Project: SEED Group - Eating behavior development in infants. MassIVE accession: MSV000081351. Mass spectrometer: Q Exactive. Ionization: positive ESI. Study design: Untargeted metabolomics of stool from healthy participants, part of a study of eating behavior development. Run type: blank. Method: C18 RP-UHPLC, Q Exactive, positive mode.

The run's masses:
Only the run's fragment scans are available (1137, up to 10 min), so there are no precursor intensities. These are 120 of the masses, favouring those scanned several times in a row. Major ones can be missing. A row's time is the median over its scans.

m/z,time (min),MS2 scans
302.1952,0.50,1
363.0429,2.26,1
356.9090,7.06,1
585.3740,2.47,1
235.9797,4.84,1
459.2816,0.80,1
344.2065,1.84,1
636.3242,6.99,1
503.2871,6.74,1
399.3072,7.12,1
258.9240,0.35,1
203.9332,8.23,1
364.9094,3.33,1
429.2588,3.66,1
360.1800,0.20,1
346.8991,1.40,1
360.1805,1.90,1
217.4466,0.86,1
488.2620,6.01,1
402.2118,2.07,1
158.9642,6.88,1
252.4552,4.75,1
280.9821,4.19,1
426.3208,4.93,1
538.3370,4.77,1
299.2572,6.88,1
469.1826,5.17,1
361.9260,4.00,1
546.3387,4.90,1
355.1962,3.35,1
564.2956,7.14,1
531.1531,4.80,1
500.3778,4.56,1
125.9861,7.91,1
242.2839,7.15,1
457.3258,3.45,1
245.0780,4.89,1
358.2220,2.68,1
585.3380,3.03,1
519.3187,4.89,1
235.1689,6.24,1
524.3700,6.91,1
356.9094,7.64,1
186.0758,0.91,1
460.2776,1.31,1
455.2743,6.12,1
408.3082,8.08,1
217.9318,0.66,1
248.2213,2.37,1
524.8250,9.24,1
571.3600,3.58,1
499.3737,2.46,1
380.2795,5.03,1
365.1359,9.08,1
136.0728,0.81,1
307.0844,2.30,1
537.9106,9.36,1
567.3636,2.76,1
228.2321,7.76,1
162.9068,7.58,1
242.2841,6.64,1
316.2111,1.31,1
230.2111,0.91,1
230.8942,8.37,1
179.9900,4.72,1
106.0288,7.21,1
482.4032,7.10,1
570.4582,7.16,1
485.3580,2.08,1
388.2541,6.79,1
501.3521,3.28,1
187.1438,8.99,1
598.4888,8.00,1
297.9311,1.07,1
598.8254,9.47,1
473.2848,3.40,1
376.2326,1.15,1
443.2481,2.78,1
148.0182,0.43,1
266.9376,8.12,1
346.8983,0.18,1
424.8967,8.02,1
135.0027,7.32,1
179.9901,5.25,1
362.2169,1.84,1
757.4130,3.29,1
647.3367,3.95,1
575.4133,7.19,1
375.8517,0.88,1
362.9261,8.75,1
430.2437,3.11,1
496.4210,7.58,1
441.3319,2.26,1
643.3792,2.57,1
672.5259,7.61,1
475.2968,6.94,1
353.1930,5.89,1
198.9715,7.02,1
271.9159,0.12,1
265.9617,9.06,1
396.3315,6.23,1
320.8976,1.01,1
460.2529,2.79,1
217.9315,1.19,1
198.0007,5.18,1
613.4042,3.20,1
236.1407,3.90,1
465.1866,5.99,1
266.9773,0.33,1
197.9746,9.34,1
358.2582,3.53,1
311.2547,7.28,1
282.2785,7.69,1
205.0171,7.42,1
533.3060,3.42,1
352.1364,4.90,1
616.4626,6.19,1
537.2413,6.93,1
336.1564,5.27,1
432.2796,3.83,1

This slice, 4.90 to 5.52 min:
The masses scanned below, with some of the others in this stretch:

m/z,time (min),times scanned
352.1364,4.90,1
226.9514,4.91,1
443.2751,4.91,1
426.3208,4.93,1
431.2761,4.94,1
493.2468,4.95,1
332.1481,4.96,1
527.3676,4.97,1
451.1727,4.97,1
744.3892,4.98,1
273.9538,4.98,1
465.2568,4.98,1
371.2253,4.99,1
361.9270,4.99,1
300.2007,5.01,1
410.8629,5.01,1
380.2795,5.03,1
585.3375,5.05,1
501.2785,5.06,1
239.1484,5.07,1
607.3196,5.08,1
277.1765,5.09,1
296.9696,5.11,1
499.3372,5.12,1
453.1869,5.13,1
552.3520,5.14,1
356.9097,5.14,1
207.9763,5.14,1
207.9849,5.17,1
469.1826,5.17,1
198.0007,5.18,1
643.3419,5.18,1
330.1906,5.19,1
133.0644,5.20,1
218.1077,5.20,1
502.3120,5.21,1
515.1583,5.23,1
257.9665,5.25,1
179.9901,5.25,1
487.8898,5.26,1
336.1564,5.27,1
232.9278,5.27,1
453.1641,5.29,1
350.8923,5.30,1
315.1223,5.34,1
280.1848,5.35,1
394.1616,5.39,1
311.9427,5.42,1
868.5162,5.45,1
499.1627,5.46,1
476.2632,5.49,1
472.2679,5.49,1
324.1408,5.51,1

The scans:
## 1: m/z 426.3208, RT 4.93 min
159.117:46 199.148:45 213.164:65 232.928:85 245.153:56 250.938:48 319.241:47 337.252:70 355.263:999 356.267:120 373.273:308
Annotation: C24H40O5, seen as [M+NH4]+. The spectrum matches cholic acid, CC(CCC(=O)O)C1CCC2C3C(O)CC4CC(O)CCC4(C)C3CC(O)C12C (MSI level 2). (Steroids and steroid derivatives).
Peak formulas, by exact mass: 159.117 C12H15+ | 199.148 C15H19+ | 213.164 C16H21+ | 337.252 C24H33O+ | 355.263 C24H35O2+ | 373.273 C24H37O3+ loss of 2 H2O + NH3

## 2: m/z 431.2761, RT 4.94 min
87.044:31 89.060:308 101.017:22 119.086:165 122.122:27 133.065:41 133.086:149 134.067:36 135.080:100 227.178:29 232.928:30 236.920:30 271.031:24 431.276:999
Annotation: Appears at about the same time as scan 1, and the two masses fit one molecule, C24H40O5, as [M+NH4]+ there and [M+Na]+ here. So this ion is probably C24H40NaO5+.
Peak formulas, by exact mass: 87.044 C4H7O2+ | 119.086 C9H11+ | 133.065 C9H9O+ | 135.080 C9H11O+ | 431.276 precursor

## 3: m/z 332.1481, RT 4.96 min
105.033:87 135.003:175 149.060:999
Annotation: Tentatively Diethylene glycol dibenzoate, O=C(OCCOCCOC(=O)c1ccccc1)c1ccccc1 (C18H18O5, [M+NH4]+). A better scan would help confirm this. (p = 0.65).
Chance of each structure for C18H18O5 [M+NH4]+: Diethylene glycol dibenzoate, O=C(OCCOCCOC(=O)c1ccccc1)c1ccccc1, p=0.65 | none of these, p=0.35
Peak formulas, by exact mass: 105.033 C7H5O+ | 149.060 C9H9O2+

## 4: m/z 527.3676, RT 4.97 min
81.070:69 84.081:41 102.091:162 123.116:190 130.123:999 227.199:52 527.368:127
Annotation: By mass alone: 130.123 C7H16NO+, 123.116 C9H15+, 102.091 C5H12NO+, 81.070 C6H9+. Formula candidates: C28H51N2O7+, score 0.37.

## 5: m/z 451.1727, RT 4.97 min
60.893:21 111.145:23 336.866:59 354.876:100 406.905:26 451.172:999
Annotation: Best ion formula, uncertain: C24H28NaO7+. This ion alone may not settle the call.

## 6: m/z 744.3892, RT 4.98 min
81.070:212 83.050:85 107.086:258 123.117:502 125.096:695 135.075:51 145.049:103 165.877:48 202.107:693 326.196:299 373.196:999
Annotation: By mass alone: 145.049 C6H9O4+, 125.096 C8H13O+, 123.117 C9H15+, 107.086 C8H11+, 81.070 C6H9+.

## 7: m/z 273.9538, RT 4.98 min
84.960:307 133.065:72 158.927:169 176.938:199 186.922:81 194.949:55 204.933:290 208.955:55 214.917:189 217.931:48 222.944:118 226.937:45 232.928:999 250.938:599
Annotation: Likely inorganic or metal-containing ion. (p = 0.80)

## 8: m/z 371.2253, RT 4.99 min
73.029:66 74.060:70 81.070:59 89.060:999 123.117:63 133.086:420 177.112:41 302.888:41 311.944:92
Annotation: [M+H]+ of C16H34O9, probably Octaethylene glycol, OCCOCCOCCOCCOCCOCCOCCOCCO. (p = 0.87). Likely class: Organooxygen compounds.
Chance of each structure for C16H34O9 [M+H]+: Octaethylene glycol, OCCOCCOCCOCCOCCOCCOCCOCCO, p=0.87 | none of these, p=0.13
Peak formulas, by exact mass: 73.029 C3H5O2+ | 81.070 C6H9+ | 89.060 C4H9O2+ | 123.117 C9H15+ | 133.086 C6H13O3+ | 177.112 C8H17O4+

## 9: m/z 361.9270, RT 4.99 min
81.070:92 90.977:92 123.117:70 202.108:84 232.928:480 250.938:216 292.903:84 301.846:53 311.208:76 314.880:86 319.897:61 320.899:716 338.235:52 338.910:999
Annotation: Likely inorganic or metal-containing ion. (p = 0.80)

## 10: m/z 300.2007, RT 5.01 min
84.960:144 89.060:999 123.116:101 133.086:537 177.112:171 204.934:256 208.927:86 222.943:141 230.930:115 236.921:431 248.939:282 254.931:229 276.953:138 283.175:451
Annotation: [M+NH4]+ of C12H26O7, probably Hexaethylene glycol, OCCOCCOCCOCCOCCOCCO. (p = 0.80).
Chance of each structure for C12H26O7 [M+NH4]+: Hexaethylene glycol, OCCOCCOCCOCCOCCOCCO, p=0.80 | none of these, p=0.20
Peak formulas, by exact mass: 89.060 C4H9O2+ | 123.116 C9H15+ | 133.086 C6H13O3+ | 283.175 C12H27O7+ loss of NH3

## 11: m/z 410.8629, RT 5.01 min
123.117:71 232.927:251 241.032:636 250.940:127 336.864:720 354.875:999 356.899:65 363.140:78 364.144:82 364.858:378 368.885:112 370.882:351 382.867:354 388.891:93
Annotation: Likely inorganic or metal-containing ion. (p = 0.80)

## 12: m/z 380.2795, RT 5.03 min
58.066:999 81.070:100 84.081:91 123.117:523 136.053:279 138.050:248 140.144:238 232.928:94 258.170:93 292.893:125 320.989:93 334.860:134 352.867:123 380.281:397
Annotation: Ion formula C22H38NO4+; adduct and structure open. A better scan would help confirm this. (p = 0.93).
Peak formulas, by exact mass: 58.066 C3H8N+ | 81.070 C6H9+ | 84.081 C5H10N+ | 123.117 C9H15+ | 136.053 C8H8O2+• | 140.144 C9H18N+ | 258.170 C13H24NO4+ | 380.281 precursor

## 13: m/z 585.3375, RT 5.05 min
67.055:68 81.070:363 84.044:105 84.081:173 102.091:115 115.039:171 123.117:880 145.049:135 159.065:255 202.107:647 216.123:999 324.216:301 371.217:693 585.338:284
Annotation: Best ion formula, uncertain: C29H49N2O10+. (p = 0.58).
Peak formulas, by exact mass: 67.055 C5H7+ | 81.070 C6H9+ | 84.044 C4H6NO+ | 84.081 C5H10N+ | 102.091 C5H12NO+ | 115.039 C5H7O3+ | 123.117 C9H15+ | 145.049 C6H9O4+ | 159.065 C7H11O4+ | 202.107 C9H16NO4+ | 216.123 C10H18NO4+ | 324.216 C18H30NO4+ | 371.217 C18H31N2O6+ | 585.338 precursor

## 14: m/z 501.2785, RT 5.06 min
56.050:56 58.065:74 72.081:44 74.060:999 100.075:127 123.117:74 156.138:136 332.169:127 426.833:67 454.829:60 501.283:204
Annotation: By mass alone: 156.138 C9H18NO+, 123.117 C9H15+, 100.075 C5H10NO+, 74.060 C3H8NO+, 58.065 C3H8N+, 56.050 C3H6N+.

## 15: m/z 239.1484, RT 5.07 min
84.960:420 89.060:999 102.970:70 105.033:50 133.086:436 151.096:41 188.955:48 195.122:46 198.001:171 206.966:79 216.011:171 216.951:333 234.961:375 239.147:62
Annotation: [M+H]+ of C10H22O6, probably pentaethylene glycol, OCCOCCOCCOCCOCCO. Much of the strong signal is not assigned to this ion.

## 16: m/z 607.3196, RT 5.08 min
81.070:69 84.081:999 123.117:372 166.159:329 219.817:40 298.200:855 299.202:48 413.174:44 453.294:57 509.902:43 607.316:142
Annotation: By mass alone: 166.159 C11H20N+, 123.117 C9H15+, 84.081 C5H10N+, 81.070 C6H9+.

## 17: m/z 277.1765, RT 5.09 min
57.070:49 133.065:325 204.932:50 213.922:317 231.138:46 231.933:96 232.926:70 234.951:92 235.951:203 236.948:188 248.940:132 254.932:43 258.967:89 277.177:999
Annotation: Best ion formula, uncertain: C15H26NaO3+. A better scan would help confirm this.

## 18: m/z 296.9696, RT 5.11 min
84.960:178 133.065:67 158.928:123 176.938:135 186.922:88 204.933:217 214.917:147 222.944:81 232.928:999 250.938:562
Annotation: Likely inorganic or metal-containing ion. (p = 0.80)

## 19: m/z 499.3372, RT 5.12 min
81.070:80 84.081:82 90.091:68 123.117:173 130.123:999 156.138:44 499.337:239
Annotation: Formula candidates: C26H47N2O7+, score 0.71. Under C26H47N2O7+: fragments: 156.138 C9H18NO+, 130.123 C7H16NO+, 123.117 C9H15+, 90.091 C4H12NO+, 84.081 C5H10N+, 81.070 C6H9+.

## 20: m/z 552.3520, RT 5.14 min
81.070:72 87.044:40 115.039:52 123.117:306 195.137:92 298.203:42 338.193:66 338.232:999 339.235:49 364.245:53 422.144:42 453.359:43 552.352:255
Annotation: Formula candidates: C30H50NO8+, score 0.73. Under C30H50NO8+: fragments: 338.232 C19H32NO4+, 195.137 C12H19O2+, 123.117 C9H15+, 115.039 C5H7O3+, 87.044 C4H7O2+, 81.070 C6H9+.

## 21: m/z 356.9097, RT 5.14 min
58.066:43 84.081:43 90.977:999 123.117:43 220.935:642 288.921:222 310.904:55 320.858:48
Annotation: Likely inorganic or metal-containing ion. A better scan would help confirm this. (p = 0.65)

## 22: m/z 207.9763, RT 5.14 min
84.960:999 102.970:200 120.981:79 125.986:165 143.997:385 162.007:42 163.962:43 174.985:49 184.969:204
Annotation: Likely inorganic or metal-containing ion. (p = 0.80)

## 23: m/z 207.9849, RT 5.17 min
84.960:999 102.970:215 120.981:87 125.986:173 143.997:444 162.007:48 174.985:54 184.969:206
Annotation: Likely inorganic or metal-containing ion. (p = 0.80)

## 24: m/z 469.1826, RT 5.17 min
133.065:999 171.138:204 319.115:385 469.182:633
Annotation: By mass alone: 171.138 C10H19O2+.

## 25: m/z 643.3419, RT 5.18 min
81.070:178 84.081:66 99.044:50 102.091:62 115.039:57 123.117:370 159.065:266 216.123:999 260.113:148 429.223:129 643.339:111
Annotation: By mass alone: 159.065 C7H11O4+, 123.117 C9H15+, 115.039 C5H7O3+, 102.091 C5H12NO+, 99.044 C5H7O2+, 84.081 C5H10N+, 81.070 C6H9+. Formula candidates: C31H51N2O12+, score 0.14.

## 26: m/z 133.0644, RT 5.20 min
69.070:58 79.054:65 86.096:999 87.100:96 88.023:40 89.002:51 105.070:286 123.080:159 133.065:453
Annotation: Precursor loses CO to 105.070. By mass alone: 105.070 C8H9+, 86.096 C5H12N+, 79.054 C6H7+, 69.070 C5H9+.

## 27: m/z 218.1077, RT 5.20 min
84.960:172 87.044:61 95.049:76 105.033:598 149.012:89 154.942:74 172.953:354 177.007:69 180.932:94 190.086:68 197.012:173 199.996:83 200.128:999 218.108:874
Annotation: Unknown.

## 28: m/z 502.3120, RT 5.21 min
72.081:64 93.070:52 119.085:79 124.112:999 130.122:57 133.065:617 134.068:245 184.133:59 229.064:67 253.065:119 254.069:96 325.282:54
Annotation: By mass alone: 130.122 C7H16NO+, 124.112 C8H14N+, 119.085 C9H11+, 93.070 C7H9+, 72.081 C4H10N+. Formula candidates: C24H44N3O8+, score 0.29.

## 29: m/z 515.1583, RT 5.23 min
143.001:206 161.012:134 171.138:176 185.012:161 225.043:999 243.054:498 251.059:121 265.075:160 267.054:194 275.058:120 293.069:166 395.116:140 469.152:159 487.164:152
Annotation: Precursor loses CO to 487.164, CH2O2 to 469.152. By mass alone: 171.138 C10H19O2+.

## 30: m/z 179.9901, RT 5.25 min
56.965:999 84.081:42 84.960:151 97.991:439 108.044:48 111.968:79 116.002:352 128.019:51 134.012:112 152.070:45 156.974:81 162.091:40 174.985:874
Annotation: Probably not a sample metabolite as such: calcium adduct ion, CaC5H6N3S+. (p = 0.62)

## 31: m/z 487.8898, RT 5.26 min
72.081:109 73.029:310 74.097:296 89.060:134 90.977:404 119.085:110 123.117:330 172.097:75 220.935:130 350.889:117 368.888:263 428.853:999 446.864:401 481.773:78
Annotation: Likely inorganic or metal-containing ion. (p = 0.80)

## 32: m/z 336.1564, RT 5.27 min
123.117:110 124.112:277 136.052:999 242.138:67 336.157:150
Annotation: Best ion formula, uncertain: C15H27ClNO5+. (p = 0.50).
Chance of each structure for C15H26ClNO5 [M+H]+: CC1(C)CC(OC(=O)CCC(=O)O)CC(C)(C)N1OCCCl (in silico), p=0.15 | none of these, p=0.85
Peak formulas, by exact mass: 123.117 C9H15+ | 124.112 C8H14N+ | 136.052 C5H11ClNO+ | 242.138 C12H20NO4+ loss of C3H7ClO | 336.157 precursor

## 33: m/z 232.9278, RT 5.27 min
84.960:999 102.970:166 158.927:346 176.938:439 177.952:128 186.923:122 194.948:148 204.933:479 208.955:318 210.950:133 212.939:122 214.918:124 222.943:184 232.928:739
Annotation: Likely inorganic or metal-containing ion. (p = 0.80)

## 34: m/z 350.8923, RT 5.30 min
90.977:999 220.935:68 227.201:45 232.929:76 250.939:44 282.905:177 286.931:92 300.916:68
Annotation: Likely inorganic or metal-containing ion. (p = 0.80)

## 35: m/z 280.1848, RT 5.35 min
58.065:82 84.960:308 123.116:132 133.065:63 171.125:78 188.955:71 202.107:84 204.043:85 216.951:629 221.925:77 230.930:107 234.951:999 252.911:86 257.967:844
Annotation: By mass alone: 123.116 C9H15+, 58.065 C3H8N+.

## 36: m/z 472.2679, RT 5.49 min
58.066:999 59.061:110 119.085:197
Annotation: By mass alone: 119.085 C9H11+, 59.061 C2H7N2+, 58.066 C3H8N+.

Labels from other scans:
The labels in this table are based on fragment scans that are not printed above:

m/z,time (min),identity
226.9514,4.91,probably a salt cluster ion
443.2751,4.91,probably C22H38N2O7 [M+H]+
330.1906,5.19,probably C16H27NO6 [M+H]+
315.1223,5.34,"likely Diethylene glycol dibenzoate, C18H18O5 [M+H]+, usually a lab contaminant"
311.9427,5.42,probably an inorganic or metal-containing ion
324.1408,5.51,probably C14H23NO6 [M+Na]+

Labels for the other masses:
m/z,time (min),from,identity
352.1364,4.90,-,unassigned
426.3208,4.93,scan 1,"putatively cholic acid, C24H40O5 [M+NH4]+"
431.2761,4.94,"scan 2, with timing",probably [M+Na]+ of the molecule that gives 426.3208 (putatively cholic acid)
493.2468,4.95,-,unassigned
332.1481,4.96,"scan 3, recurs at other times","tentatively Diethylene glycol dibenzoate, C18H18O5 [M+NH4]+, usually a lab contaminant (perhaps background, or a peak's tail)"
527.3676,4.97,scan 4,unassigned
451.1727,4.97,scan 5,tentatively C24H28NaO7+
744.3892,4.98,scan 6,unassigned
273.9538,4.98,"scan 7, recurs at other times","probably an inorganic or metal-containing ion (perhaps background, or a peak's tail)"
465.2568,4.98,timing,probably [M+Na]+ of the molecule that gives 443.2751 (C22H38N2O7)
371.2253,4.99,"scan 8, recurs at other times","likely Octaethylene glycol, C16H34O9 [M+H]+, usually a lab contaminant (perhaps background, or a peak's tail)"
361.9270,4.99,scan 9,probably an inorganic or metal-containing ion
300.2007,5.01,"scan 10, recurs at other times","likely Hexaethylene glycol, C12H26O7 [M+NH4]+, usually a lab contaminant (perhaps background, or a peak's tail)"
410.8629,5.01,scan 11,probably an inorganic or metal-containing ion
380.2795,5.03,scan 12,probably C22H38NO4+
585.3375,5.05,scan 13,tentatively C29H49N2O10+
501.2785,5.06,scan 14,unassigned
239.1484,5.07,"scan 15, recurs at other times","likely pentaethylene glycol, C10H22O6 [M+H]+ (the spectrum may be mixed), usually a lab contaminant (perhaps background, or a peak's tail)"
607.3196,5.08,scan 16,unassigned
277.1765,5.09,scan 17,tentatively C15H26NaO3+
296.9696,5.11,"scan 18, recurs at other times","probably an inorganic or metal-containing ion (perhaps background, or a peak's tail)"
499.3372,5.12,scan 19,unassigned
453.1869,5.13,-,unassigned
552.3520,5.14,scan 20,unassigned
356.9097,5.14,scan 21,probably an inorganic or metal-containing ion
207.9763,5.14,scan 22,probably an inorganic or metal-containing ion
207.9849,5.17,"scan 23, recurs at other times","probably an inorganic or metal-containing ion (perhaps background, or a peak's tail)"
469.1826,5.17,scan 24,unassigned
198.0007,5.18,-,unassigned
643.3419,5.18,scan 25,unassigned
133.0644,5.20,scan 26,unassigned
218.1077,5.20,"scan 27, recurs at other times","unassigned (perhaps background, or a peak's tail)"
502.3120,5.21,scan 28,unassigned
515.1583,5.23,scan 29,unassigned
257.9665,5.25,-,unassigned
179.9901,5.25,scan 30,probably a calcium adduct ion
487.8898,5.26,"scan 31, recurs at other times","probably an inorganic or metal-containing ion (perhaps background, or a peak's tail)"
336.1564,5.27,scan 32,tentatively C15H27ClNO5+
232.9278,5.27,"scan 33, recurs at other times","probably an inorganic or metal-containing ion (perhaps background, or a peak's tail)"
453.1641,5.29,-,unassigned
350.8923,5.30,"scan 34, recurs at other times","probably an inorganic or metal-containing ion (perhaps background, or a peak's tail)"
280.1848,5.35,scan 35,unassigned
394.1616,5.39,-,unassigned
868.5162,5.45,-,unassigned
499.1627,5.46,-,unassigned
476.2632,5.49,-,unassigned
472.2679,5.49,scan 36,unassigned

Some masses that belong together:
- At 4.91 min, 2 masses probably come from one molecule, C22H38N2O7: 443.2751 [M+H]+ and 465.2568 [M+Na]+.
- At 4.93 min, 2 masses probably come from one molecule, putatively cholic acid (C24H40O5): 426.3208 [M+NH4]+ and 431.2761 [M+Na]+.